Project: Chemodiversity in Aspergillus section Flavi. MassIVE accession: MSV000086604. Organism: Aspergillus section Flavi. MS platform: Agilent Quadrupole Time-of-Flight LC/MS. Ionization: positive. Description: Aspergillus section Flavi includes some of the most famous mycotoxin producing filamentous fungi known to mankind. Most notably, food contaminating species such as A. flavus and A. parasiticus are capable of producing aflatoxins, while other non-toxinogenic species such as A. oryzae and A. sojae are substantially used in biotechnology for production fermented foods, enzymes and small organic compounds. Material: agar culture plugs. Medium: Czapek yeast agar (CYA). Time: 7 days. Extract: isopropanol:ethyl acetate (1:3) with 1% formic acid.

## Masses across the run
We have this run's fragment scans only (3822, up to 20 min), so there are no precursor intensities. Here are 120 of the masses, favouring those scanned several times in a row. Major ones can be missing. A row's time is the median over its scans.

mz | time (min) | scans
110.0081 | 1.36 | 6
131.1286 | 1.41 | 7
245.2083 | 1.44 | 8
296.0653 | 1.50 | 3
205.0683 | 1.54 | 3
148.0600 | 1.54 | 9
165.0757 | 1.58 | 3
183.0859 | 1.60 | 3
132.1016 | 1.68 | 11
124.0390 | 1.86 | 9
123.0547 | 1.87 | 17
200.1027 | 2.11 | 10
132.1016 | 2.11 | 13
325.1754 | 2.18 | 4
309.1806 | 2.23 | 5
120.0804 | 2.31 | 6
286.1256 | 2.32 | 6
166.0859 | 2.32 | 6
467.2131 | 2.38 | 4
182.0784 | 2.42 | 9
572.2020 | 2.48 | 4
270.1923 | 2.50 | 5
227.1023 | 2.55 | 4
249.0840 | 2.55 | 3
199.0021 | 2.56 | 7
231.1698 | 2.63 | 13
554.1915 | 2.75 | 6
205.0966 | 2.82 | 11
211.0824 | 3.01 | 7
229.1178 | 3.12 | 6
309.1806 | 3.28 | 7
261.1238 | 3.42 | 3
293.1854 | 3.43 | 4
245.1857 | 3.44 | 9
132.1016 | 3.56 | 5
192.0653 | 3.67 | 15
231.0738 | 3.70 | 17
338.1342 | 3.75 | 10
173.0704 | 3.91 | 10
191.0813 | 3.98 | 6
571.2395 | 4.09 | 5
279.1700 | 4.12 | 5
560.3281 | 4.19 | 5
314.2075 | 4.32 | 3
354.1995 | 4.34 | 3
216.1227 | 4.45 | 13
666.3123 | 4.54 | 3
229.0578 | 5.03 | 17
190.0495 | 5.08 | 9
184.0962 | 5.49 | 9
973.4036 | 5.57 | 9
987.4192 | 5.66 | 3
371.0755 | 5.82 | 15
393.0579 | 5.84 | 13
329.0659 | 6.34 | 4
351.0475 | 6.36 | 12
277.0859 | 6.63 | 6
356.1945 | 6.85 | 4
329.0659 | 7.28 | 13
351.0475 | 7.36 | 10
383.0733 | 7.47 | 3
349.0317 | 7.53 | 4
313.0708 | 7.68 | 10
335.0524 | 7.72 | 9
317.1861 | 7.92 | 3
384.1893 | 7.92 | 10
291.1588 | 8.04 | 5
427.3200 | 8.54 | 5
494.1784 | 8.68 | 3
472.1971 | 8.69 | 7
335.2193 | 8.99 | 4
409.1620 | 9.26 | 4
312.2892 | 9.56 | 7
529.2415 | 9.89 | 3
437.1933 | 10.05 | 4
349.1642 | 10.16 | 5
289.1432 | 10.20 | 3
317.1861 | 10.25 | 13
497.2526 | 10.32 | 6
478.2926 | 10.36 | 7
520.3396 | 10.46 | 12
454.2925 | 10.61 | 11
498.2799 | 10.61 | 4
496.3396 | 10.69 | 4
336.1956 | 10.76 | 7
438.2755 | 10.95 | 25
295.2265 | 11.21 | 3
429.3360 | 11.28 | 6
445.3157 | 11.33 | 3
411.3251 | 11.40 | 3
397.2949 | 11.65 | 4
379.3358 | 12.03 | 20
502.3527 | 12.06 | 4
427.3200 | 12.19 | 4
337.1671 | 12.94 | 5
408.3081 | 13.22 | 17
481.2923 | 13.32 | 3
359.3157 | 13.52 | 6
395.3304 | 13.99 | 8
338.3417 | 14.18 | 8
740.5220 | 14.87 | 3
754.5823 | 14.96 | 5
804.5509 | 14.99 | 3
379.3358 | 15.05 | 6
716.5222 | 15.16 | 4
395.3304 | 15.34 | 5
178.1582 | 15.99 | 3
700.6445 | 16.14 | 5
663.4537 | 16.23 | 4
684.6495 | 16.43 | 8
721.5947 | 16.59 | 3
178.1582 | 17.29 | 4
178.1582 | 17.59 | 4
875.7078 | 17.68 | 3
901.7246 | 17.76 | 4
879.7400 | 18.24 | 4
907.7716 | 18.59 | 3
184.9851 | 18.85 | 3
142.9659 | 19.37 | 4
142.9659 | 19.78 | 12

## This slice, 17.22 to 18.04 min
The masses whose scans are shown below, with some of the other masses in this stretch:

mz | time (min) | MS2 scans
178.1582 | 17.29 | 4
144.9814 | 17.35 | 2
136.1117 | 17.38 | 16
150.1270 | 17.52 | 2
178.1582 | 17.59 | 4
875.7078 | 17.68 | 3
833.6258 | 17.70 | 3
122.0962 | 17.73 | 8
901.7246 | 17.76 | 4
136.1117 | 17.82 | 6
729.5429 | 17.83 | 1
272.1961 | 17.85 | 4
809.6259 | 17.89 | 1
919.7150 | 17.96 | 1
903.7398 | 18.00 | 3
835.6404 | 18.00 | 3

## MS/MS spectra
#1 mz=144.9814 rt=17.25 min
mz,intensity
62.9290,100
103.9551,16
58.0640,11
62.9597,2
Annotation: Likely inorganic or metal-containing ion. Estimated probability 0.80.

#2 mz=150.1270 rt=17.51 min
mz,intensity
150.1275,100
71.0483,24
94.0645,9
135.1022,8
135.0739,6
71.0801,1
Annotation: Ion formula probably C10H16N+. This scan alone may not settle the call.

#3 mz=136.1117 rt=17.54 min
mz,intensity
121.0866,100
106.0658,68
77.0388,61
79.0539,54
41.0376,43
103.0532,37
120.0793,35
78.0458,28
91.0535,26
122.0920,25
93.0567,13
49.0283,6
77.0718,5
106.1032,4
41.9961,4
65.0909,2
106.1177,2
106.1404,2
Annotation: Ion formula C9H14N+; adduct and structure open. This scan alone may not settle the call. Estimated probability 0.98.
Fragment ions:
m/z 106.0658 C7H8N+ (C2H6 lost)
m/z 93.0567 C6H7N+•
m/z 91.0535 C7H7+ (C2H7N lost)
m/z 79.0539 C6H7+ (C3H7N lost)
m/z 78.0458 C6H6+•
m/z 77.0388 C6H5+ (C3H9N lost)
m/z 41.0376 C3H5+ (C6H9N lost)

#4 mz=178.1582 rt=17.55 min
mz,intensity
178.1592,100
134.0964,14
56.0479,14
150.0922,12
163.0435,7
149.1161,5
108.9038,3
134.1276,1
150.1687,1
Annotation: Ion formula probably C12H20N+. This scan alone may not settle the call.

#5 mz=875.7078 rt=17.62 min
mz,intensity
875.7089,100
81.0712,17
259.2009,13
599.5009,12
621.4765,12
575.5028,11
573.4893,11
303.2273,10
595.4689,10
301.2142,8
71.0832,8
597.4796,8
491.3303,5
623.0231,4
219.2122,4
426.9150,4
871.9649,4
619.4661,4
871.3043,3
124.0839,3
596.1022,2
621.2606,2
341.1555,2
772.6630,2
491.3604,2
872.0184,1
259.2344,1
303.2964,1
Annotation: Ion formula probably C55H96NaO6+.

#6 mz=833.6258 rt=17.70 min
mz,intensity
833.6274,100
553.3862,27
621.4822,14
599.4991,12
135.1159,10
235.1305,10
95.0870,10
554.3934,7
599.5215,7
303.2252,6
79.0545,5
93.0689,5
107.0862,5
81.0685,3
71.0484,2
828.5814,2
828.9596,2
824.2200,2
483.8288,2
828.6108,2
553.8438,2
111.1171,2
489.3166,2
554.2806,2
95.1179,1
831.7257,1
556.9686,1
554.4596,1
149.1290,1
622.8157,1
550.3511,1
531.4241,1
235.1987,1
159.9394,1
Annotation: Ion formula probably C51H86NaO7+. This scan alone may not settle the call. Estimated probability 0.71.
Possible structures for C51H86O7 [M+Na]+ (probability):
CCC=CCC1C(O)CCC1CC(=O)OCC(COC(=O)CCCCCCCC=CCC=CCCCCC)OC(=O)CCCCCCCC=CCC=CCCCCC (0.16)
CCC=CCC1C(O)CCC1CC(=O)OC(COC(=O)CCCCCCCC=CCC=CCCCCC)COC(=O)CCCCCCCC=CCC=CCCCCC (0.06)
other (0.78)
Fragment ions:
m/z 833.6274 C51H86NaO7+ precursor
m/z 621.4822 C39H66NaO4+
m/z 599.5215 C36H71O6+
m/z 489.3166 C27H46NaO6+
m/z 235.1305 C12H20NaO3+
m/z 135.1159 C10H15+
m/z 111.1171 C8H15+
m/z 107.0862 C8H11+
m/z 93.0689 C7H9+
m/z 79.0545 C6H7+
m/z 71.0484 C4H7O+

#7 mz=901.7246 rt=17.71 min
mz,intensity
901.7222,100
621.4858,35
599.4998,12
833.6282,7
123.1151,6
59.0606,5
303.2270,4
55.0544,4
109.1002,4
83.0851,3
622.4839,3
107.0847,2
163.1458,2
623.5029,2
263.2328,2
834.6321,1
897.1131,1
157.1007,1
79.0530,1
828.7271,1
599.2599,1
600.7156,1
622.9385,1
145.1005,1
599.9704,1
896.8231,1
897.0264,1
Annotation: Ion formula probably C57H98NaO6+. Estimated probability 0.68.
Fragment ions:
m/z 901.7222 C57H98NaO6+ precursor
m/z 263.2328 C16H32NaO+
m/z 109.1002 C8H13+
m/z 107.0847 C8H11+
m/z 83.0851 C6H11+
m/z 55.0544 C4H7+

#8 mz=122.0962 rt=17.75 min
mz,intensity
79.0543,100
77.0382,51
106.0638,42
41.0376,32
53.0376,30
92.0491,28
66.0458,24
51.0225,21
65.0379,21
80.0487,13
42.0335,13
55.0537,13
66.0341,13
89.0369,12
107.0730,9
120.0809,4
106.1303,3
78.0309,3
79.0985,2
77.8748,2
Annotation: Ion C8H12N+, likely [M+H]+ of C8H11N; structure open. Estimated probability 0.99. Likely class: Pyridines and derivatives.
Possible structures for C8H11N [M+H]+ (probability):
2,4,6-Trimethylpyridine, Cc1cc(C)nc(C)c1 (0.28)
2,3,6-trimethylpyridine, Cc1ccc(C)c(C)n1 (0.06)
2,3,5-Trimethylpyridine, Cc1cnc(C)c(C)c1 (0.04)
other (0.62)
Fragment ions:
m/z 92.0491 C6H6N+ (C2H6 lost)
m/z 80.0487 C5H6N+ (C3H6 lost)
m/z 79.0543 C6H7+ (C2H5N lost)
m/z 77.0382 C6H5+ (C2H7N lost)
m/z 66.0341 C4H4N+ (C4H8 lost)
m/z 65.0379 C5H5+ (C3H7N lost)
m/z 55.0537 C4H7+ (C4H5N lost)
m/z 53.0376 C4H5+ (C4H7N lost)
m/z 51.0225 C4H3+ (C4H9N lost)
m/z 42.0335 C2H4N+ (C6H8 lost)
m/z 41.0376 C3H5+ (C5H7N lost)

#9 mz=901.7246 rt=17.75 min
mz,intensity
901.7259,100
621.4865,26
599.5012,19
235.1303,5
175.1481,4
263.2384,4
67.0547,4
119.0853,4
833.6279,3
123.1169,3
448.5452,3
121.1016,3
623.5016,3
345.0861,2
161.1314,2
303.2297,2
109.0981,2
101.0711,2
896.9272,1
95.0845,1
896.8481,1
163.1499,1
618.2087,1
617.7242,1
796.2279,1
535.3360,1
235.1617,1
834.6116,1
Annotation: Ion C59H97O6+, likely [M+H]+ of C59H96O6; structure open. Estimated probability 0.97. Likely class: Glycerolipids.
Fragment ions:
m/z 901.7259 C59H97O6+ precursor
m/z 623.5016 C41H67O4+
m/z 621.4865 C41H65O4+
m/z 599.5012 C39H67O4+
m/z 175.1481 C13H19+
m/z 161.1314 C12H17+
m/z 123.1169 C9H15+
m/z 121.1016 C9H13+
m/z 119.0853 C9H11+
m/z 95.0845 C7H11+
m/z 67.0547 C5H7+

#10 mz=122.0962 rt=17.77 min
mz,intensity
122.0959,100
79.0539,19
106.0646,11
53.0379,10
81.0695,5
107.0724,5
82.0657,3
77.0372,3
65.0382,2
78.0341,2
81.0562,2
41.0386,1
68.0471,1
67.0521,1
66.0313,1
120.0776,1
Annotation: Ion formula C8H12N+; adduct and structure open. Estimated probability 1.00. Likely class: Pyridines and derivatives.
Fragment ions:
m/z 122.0959 C8H12N+ precursor
m/z 107.0724 C7H9N+•
m/z 106.0646 C7H8N+ (CH4 lost)
m/z 82.0657 C5H8N+ (C3H4 lost)
m/z 81.0695 C6H9+ (C2H3N lost)
m/z 79.0539 C6H7+ (C2H5N lost)
m/z 78.0341 C5H4N+ (C3H8 lost)
m/z 65.0382 C5H5+ (C3H7N lost)
m/z 53.0379 C4H5+ (C4H7N lost)
m/z 41.0386 C3H5+ (C5H7N lost)

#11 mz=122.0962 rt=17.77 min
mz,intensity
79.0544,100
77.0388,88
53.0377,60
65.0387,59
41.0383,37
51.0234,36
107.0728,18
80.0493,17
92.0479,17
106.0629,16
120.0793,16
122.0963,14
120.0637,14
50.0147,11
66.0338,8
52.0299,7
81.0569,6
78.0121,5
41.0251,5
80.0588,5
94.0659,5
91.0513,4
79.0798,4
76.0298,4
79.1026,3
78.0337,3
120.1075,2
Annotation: Ion formula C8H12N+; adduct and structure open. Estimated probability 1.00. Likely class: Pyridines and derivatives.
Fragment ions:
m/z 122.0963 C8H12N+ precursor
m/z 107.0728 C7H9N+•
m/z 94.0659 C6H8N+ (C2H4 lost)
m/z 80.0493 C5H6N+ (C3H6 lost)
m/z 79.0544 C6H7+ (C2H5N lost)
m/z 77.0388 C6H5+ (C2H7N lost)
m/z 66.0338 C4H4N+ (C4H8 lost)
m/z 65.0387 C5H5+ (C3H7N lost)
m/z 53.0377 C4H5+ (C4H7N lost)
m/z 51.0234 C4H3+ (C4H9N lost)
m/z 50.0147 C4H2+•
m/z 41.0383 C3H5+ (C5H7N lost)

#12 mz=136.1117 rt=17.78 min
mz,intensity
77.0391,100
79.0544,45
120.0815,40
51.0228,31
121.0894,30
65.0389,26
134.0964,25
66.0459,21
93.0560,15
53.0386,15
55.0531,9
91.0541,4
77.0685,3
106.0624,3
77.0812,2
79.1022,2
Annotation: Ion formula C9H14N+; adduct and structure open. Estimated probability 1.00.
Fragment ions:
m/z 121.0894 C8H11N+•
m/z 120.0815 C8H10N+ (CH4 lost)
m/z 91.0541 C7H7+ (C2H7N lost)
m/z 79.0544 C6H7+ (C3H7N lost)
m/z 77.0391 C6H5+ (C3H9N lost)
m/z 65.0389 C5H5+ (C4H9N lost)
m/z 53.0386 C4H5+ (C5H9N lost)
m/z 51.0228 C4H3+ (C5H11N lost)

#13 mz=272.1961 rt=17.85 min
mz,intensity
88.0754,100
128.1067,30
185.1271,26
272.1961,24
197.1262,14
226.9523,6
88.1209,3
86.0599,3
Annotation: Low-mass fragments fit 88.0754 C4H10NO+. Formula candidates: C13H26N3O3+, score 0.31.

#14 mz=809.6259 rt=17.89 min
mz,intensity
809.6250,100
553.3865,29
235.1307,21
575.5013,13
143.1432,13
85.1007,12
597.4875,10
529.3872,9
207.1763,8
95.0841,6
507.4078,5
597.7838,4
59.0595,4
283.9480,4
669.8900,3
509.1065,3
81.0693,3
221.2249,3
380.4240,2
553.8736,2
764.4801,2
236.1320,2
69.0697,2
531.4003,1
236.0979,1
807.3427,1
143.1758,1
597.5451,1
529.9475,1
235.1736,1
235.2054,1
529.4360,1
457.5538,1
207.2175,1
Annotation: Low-mass fragments fit 143.1432 C9H19O+, 85.1007 C6H13+, 81.0693 C6H9+, 69.0697 C5H9+, 59.0595 C2H7N2+.

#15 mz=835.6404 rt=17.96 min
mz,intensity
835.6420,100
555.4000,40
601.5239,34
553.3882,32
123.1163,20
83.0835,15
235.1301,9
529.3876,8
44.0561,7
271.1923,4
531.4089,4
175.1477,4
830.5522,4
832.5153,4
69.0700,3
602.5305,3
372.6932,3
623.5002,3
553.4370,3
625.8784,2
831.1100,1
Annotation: Ion formula probably C46H92O10P+. Estimated probability 0.55.
Possible structures for C46H91O10P [M+H]+ (probability):
CC(C)CCCC(C)CCCC(C)CCCC(C)CC(=O)OCC(COP(=O)(O)OCC(O)CO)OC(=O)CC(C)CCCC(C)CCCC(C)CCCC(C)C (0.29)
other (0.71)
Fragment ions:
m/z 835.6420 C46H92O10P+ precursor
m/z 623.5002 C34H72O7P+
m/z 555.4000 C28H60O8P+
m/z 553.3882 C28H58O8P+
m/z 529.3876 C26H58O8P+
m/z 175.1477 C13H19+
m/z 123.1163 C9H15+
m/z 69.0700 C5H9+

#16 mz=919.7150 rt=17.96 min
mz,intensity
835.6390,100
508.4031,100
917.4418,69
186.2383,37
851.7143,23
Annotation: Ion formula probably C57H100KO6+.
Fragment ions:
m/z 851.7143 C55H95O6+ (C2H5K lost)
m/z 835.6390 C55H88KO3+
m/z 508.4031 C33H57KO+•

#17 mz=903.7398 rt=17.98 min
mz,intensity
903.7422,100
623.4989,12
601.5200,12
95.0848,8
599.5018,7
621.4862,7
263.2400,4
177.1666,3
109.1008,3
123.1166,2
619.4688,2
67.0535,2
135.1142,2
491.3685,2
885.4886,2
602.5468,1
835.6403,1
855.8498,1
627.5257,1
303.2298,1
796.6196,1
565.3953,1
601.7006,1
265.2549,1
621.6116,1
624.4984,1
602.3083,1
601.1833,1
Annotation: Ion C57H100NaO6+, likely [M+Na]+ of C57H100O6; structure open. Estimated probability 0.91. Likely class: Glycerolipids.
Fragment ions:
m/z 903.7422 C57H100NaO6+ precursor
m/z 623.4989 C39H68NaO4+
m/z 619.4688 C39H64NaO4+
m/z 601.5200 C39H69O4+
m/z 123.1166 C9H15+
m/z 109.1008 C8H13+
m/z 95.0848 C7H11+
m/z 67.0535 C5H7+

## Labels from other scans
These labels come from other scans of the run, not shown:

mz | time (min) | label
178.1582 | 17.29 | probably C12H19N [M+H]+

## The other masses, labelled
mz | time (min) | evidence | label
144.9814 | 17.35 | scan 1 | probably an inorganic or metal-containing ion
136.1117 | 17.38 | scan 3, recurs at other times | probably C9H14N+ (perhaps background, or a peak's tail)
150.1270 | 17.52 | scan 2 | tentatively C10H16N+
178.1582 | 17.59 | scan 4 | tentatively C12H20N+
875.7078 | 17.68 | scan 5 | tentatively C55H96NaO6+
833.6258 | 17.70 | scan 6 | tentatively C51H86NaO7+
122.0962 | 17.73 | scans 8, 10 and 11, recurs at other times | probably C8H11N [M+H]+ (perhaps background, or a peak's tail)
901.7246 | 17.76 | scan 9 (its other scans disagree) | probably C59H96O6 [M+H]+
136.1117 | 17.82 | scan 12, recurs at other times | C9H14N+ (perhaps background, or a peak's tail)
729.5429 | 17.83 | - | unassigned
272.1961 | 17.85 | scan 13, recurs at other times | unassigned (perhaps background, or a peak's tail)
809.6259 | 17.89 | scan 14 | unassigned
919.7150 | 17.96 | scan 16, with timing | probably [M+K]+ of the molecule that gives 903.7398 (C57H100O6)
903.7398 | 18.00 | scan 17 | probably C57H100O6 [M+Na]+
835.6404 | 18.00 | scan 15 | tentatively C46H92O10P+

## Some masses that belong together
- At 18.00 min, 2 masses probably come from one molecule, C57H100O6: 903.7398 [M+Na]+ and 919.7150 [M+K]+.